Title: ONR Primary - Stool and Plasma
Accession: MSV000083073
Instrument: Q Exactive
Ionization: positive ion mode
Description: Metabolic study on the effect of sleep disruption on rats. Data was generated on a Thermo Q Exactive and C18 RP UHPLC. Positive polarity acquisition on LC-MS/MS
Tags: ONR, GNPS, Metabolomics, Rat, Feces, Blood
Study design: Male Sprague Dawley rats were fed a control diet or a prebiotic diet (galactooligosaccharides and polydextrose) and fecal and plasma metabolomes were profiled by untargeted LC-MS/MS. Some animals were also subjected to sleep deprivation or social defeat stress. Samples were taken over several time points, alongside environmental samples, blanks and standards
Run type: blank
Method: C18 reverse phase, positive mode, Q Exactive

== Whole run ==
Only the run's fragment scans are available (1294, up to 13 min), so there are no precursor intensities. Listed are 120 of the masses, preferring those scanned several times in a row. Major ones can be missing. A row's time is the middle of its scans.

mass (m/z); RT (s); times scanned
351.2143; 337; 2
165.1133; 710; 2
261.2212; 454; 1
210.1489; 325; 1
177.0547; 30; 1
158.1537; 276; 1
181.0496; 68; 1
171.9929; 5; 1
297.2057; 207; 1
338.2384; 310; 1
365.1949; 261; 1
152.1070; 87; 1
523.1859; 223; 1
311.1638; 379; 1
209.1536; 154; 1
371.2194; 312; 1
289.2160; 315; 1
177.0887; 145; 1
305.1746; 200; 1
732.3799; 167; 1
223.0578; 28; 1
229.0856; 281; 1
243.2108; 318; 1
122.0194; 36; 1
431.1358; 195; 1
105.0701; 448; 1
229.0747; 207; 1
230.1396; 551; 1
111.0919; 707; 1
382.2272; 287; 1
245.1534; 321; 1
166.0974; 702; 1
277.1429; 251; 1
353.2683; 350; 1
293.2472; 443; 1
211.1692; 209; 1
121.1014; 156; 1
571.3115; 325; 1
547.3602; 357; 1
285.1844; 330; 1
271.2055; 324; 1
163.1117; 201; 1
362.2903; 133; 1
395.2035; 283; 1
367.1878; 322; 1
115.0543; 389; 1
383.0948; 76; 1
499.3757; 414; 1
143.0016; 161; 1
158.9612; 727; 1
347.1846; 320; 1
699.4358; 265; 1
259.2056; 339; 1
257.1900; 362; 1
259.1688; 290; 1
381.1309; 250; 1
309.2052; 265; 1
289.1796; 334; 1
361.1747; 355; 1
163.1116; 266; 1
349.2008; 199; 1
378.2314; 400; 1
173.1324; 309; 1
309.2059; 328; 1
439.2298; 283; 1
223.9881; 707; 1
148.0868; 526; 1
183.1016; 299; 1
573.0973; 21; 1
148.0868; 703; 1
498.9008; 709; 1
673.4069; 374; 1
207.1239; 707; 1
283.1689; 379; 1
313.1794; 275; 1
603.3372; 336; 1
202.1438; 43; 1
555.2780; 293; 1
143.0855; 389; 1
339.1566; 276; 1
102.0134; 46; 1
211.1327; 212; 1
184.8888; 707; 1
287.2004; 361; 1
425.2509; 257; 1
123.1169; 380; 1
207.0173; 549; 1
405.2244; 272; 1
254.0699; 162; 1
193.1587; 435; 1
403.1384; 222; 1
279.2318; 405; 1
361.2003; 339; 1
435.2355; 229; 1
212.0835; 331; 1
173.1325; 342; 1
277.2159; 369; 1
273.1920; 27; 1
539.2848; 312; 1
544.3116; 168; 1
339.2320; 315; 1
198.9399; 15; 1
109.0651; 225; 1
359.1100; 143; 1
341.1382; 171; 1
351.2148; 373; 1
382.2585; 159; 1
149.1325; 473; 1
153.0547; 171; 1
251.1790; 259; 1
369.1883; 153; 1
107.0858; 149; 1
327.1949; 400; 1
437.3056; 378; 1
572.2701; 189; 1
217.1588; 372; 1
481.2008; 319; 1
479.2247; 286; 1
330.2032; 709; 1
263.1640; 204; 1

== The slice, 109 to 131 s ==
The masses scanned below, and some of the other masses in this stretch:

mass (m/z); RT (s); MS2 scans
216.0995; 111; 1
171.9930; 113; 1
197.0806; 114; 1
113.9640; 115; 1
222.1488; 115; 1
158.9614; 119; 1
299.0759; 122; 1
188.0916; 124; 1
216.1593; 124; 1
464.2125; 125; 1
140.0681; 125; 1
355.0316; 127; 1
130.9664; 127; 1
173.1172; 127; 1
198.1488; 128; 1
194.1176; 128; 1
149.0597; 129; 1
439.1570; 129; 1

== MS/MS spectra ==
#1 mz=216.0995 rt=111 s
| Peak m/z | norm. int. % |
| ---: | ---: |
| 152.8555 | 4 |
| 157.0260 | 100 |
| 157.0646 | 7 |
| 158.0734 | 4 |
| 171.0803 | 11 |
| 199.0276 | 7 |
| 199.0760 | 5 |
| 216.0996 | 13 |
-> C11H15NNaO2+; most likely C11H15NO2 as [M+Na]+. No structure assigned.
Assigned peaks: 157.0260: C8H6NaO2+ loss of C3H9N | 157.0646: C11H9O+ | 216.0996: C11H15NNaO2+ precursor

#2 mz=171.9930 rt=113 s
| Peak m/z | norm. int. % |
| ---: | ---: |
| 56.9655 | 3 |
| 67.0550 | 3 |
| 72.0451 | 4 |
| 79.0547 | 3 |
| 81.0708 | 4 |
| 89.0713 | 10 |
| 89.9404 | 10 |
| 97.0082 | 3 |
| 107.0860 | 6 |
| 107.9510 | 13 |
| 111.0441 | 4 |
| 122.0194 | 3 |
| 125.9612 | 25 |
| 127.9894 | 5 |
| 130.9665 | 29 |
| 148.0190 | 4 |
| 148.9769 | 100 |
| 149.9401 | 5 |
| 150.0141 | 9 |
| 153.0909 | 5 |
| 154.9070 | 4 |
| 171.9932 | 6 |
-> Likely inorganic or metal-containing ion.

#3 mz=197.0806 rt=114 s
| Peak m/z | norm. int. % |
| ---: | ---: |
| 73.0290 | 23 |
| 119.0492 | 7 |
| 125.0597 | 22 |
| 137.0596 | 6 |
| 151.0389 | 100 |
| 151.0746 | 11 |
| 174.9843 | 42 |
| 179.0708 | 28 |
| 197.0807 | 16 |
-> C10H13O4+; most likely C10H12O4 as [M+H]+. No structure assigned. Class: Organooxygen compounds.
Assigned peaks: 73.0290: C3H5O2+ | 119.0492: C8H7O+ loss of C2H6O3 | 125.0597: C7H9O2+ loss of C3H4O2 | 137.0596: C8H9O2+ loss of C2H4O2 | 151.0389: C8H7O3+ loss of C2H6O | 151.0746: C9H11O2+ loss of CH2O2 | 179.0708: C10H11O3+ loss of H2O | 197.0807: C10H13O4+ precursor
Ranked candidates for C10H12O4 [M+H]+: beta-Hydroxypropiovanillone, COc1cc(C(=O)CCO)ccc1O (19%) | other (81%)

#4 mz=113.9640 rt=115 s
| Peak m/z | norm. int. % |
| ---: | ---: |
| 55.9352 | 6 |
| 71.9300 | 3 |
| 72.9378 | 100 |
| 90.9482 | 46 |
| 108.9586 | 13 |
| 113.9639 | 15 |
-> Probably not a sample metabolite as such: iron adduct ion, FeC2H4NO+.

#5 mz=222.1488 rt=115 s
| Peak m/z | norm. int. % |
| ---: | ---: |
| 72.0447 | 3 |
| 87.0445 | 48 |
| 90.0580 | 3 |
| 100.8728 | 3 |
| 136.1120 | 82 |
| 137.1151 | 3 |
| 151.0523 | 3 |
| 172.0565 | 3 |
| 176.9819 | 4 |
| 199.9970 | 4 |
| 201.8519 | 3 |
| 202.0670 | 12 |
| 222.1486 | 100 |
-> Composition C13H20NO2+; not identified further. A better scan would help confirm this.
Assigned peaks: 87.0445: C4H7O2+ | 136.1120: C9H14N+ loss of C4H6O2 | 222.1486: C13H20NO2+ precursor

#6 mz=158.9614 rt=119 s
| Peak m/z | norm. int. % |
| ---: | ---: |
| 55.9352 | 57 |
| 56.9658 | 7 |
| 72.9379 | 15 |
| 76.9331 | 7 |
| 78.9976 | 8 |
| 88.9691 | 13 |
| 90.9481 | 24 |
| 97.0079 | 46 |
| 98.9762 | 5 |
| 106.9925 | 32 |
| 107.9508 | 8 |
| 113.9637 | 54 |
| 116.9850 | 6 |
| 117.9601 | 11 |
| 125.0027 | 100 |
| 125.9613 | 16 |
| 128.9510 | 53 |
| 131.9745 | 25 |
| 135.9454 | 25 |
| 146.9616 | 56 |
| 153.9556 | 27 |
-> Likely salt cluster ion.

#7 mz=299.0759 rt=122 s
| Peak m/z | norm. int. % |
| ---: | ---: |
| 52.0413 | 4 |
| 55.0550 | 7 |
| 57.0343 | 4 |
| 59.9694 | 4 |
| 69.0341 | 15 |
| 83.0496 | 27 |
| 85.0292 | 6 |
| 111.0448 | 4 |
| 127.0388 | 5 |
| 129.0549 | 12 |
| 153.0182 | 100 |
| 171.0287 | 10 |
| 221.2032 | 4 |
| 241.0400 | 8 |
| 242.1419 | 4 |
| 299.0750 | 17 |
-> Precursor loses C6H10O4 to 153.0182. Ranked ion formulas (unconfirmed): C13H15O8+, score 0.91. If right, neutral C13H14O8, [M+H]+. If C13H15O8+: fragment formulas: 171.0287 C7H7O5+, 153.0182 C7H5O4+, 129.0549 C6H9O3+, 127.0388 C6H7O3+, 85.0292 C4H5O2+, 83.0496 C5H7O+, 69.0341 C4H5O+, 55.0550 C4H7+.

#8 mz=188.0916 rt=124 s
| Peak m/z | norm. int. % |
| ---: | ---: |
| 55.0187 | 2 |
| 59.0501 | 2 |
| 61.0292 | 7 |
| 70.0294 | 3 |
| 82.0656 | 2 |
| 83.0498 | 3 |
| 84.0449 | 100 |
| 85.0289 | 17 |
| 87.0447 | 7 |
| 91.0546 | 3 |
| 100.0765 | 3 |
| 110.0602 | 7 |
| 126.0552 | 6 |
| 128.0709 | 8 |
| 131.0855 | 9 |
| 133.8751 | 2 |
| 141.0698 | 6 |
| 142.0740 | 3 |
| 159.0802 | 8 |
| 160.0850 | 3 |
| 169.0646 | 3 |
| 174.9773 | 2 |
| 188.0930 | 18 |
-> Composition C8H14NO4+; not identified further.
Assigned peaks: 61.0292: C2H5O2+ | 84.0449: C4H6NO+ | 85.0289: C4H5O2+ | 87.0447: C4H7O2+ | 110.0602: C6H8NO+ loss of C2H6O3 | 126.0552: C6H8NO2+ loss of C2H6O2 | 128.0709: C6H10NO2+ loss of C2H4O2 | 188.0930: C8H14NO4+ precursor
Ranked candidates for C8H15NO5 [M+H-H2O]+: 2-(Acetylamino)-2,6-Dideoxy-Alpha-Galactopyranose, CC(=O)NC1C(O)OC(C)C(O)C1O (44%) | N-(3,4,5-trihydroxy-6-methyloxan-2-yl)acetamide, CC(=O)NC1OC(C)C(O)C(O)C1O (5%) | other (51%)

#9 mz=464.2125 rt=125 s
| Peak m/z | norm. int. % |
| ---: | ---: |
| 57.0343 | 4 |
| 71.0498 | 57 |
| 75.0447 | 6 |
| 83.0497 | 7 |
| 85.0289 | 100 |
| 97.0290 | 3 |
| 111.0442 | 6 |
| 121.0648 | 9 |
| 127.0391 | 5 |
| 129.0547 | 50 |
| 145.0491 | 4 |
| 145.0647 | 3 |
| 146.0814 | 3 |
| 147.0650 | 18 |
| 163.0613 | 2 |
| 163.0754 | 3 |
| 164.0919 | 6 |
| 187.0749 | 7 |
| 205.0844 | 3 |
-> C20H34NO11+; most likely C20H30O11 as [M+NH4]+. No structure assigned. Class: Organooxygen compounds.
Assigned peaks: 57.0343: C3H5O+ | 71.0498: C4H7O+ | 75.0447: C3H7O2+ | 83.0497: C5H7O+ | 85.0289: C4H5O2+ | 111.0442: C6H7O2+ | 121.0648: C8H9O+ | 127.0391: C6H7O3+ | 129.0547: C6H9O3+ | 147.0650: C6H11O4+ | 164.0919: C6H14NO4+ | 187.0749: C12H11O2+
Ranked candidates for C20H30O11 [M+NH4]+: crosatoside B, CC1OC(OC2C(OCCc3ccc(O)cc3)OC(CO)C(O)C2O)C(O)C(O)C1O (8%) | CC1OC(OCC2OC(Oc3ccc(CCO)cc3)C(O)C(O)C2O)C(O)C(O)C1O (7%) | CC1OC(OCC2OC(OCCc3ccc(O)cc3)C(O)C(O)C2O)C(O)C(O)C1O (5%) | other (80%)

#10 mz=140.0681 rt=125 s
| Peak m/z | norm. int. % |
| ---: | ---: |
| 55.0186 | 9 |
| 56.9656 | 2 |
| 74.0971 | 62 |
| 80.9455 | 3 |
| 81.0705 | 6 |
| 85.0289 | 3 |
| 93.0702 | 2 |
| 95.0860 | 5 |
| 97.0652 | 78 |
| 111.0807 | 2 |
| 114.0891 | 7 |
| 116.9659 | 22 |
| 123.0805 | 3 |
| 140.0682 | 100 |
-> Tentative composition C5H11NNaO2+. Possibly formed in the source. Much of the strong signal is not assigned to this ion.

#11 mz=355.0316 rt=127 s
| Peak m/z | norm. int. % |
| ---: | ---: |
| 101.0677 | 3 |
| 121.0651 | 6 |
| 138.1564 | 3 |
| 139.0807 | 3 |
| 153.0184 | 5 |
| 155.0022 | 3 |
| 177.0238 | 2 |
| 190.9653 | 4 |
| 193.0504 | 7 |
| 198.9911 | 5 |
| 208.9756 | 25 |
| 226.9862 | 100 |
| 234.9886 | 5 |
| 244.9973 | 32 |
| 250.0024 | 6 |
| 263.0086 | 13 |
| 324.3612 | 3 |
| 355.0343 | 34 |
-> Likely metal adduct ion.

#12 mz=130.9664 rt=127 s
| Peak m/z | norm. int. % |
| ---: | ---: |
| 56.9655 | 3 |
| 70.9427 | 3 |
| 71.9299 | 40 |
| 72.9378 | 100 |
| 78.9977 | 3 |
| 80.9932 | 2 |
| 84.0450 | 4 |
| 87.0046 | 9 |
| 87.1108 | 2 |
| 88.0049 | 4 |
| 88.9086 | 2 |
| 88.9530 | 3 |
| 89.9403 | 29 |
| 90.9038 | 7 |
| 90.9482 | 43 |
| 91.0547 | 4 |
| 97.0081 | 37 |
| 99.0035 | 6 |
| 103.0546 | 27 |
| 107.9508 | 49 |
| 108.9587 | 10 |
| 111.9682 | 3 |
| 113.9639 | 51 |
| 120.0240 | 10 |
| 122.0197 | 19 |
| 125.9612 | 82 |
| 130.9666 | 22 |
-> Likely inorganic or metal-containing ion.

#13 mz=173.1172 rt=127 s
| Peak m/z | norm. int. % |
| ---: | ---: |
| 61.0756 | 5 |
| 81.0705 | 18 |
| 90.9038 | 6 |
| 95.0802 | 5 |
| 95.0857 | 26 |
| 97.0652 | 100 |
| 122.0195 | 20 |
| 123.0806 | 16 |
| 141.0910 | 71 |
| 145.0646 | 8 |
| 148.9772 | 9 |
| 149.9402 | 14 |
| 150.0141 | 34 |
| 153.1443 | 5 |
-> C9H17O3+; most likely C9H16O3 as [M+H]+. No structure assigned.
Assigned peaks: 81.0705: C6H9+ loss of C3H8O3 | 95.0857: C7H11+ loss of C2H6O3 | 97.0652: C6H9O+ loss of C3H8O2 | 123.0806: C8H11O+ | 141.0910: C8H13O2+ loss of CH4O
Ranked candidates for C9H16O3 [M+H]+: methyl 3-(oxan-3-yl)propanoate, COC(=O)CCC1CCCOC1 (11%) | other (89%)

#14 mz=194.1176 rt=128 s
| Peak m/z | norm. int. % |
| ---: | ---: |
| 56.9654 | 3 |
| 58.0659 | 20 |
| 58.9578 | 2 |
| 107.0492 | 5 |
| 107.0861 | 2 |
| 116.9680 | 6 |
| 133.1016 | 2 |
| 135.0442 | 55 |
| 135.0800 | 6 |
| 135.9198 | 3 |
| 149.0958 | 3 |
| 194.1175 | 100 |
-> [M]+ of C11H16NO2; best candidate, uncertain: (4-carboxyphenyl)methyl-trimethylazanium, C[N+](C)(C)Cc1ccc(C(=O)O)cc1.
Assigned peaks: 58.0659: C3H8N+ | 107.0492: C7H7O+ loss of C4H9NO | 107.0861: C8H11+ loss of C3H5NO2 | 133.1016: C10H13+ loss of CH3NO2 | 135.0442: C8H7O2+ loss of C3H9N | 135.0800: C9H11O+ loss of C2H5NO | 149.0958: C10H13O+ loss of CH3NO | 194.1175: C11H16NO2+ precursor
Ranked candidates for C11H16NO2 [M]+: (4-carboxyphenyl)methyl-trimethylazanium, C[N+](C)(C)Cc1ccc(C(=O)O)cc1 (56%) | (3-carboxyphenyl)methyl-trimethylazanium, C[N+](C)(C)Cc1cccc(C(=O)O)c1 (6%) | other (38%)

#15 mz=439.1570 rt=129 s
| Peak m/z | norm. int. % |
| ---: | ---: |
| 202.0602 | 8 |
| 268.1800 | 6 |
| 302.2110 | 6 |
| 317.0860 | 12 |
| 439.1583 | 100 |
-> Tentative composition C19H28NaO10+.

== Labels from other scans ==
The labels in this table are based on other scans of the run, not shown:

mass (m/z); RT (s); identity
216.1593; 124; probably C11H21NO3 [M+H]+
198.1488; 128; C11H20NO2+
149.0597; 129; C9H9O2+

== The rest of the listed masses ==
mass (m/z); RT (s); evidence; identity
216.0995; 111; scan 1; probably C11H15NO2 [M+Na]+
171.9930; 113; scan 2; probably an inorganic or metal-containing ion
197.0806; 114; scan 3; probably C10H12O4 [M+H]+
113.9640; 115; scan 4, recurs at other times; probably an iron adduct ion (perhaps background, or a peak's tail)
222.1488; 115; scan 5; probably C13H20NO2+
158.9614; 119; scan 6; probably a salt cluster ion
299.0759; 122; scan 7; unknown
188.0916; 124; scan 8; C8H14NO4+
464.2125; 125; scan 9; probably C20H30O11 [M+NH4]+
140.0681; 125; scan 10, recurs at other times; tentatively C5H11NNaO2+ (the spectrum may be mixed) (perhaps background, or a peak's tail)
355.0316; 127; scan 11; probably a metal adduct ion
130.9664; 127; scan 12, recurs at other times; probably an inorganic or metal-containing ion (perhaps background, or a peak's tail)
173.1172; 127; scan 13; probably C9H16O3 [M+H]+
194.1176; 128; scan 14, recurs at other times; tentatively (4-carboxyphenyl)methyl-trimethylazanium, C11H16NO2 [M]+, usually a lab contaminant (perhaps background, or a peak's tail)
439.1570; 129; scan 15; tentatively C19H28NaO10+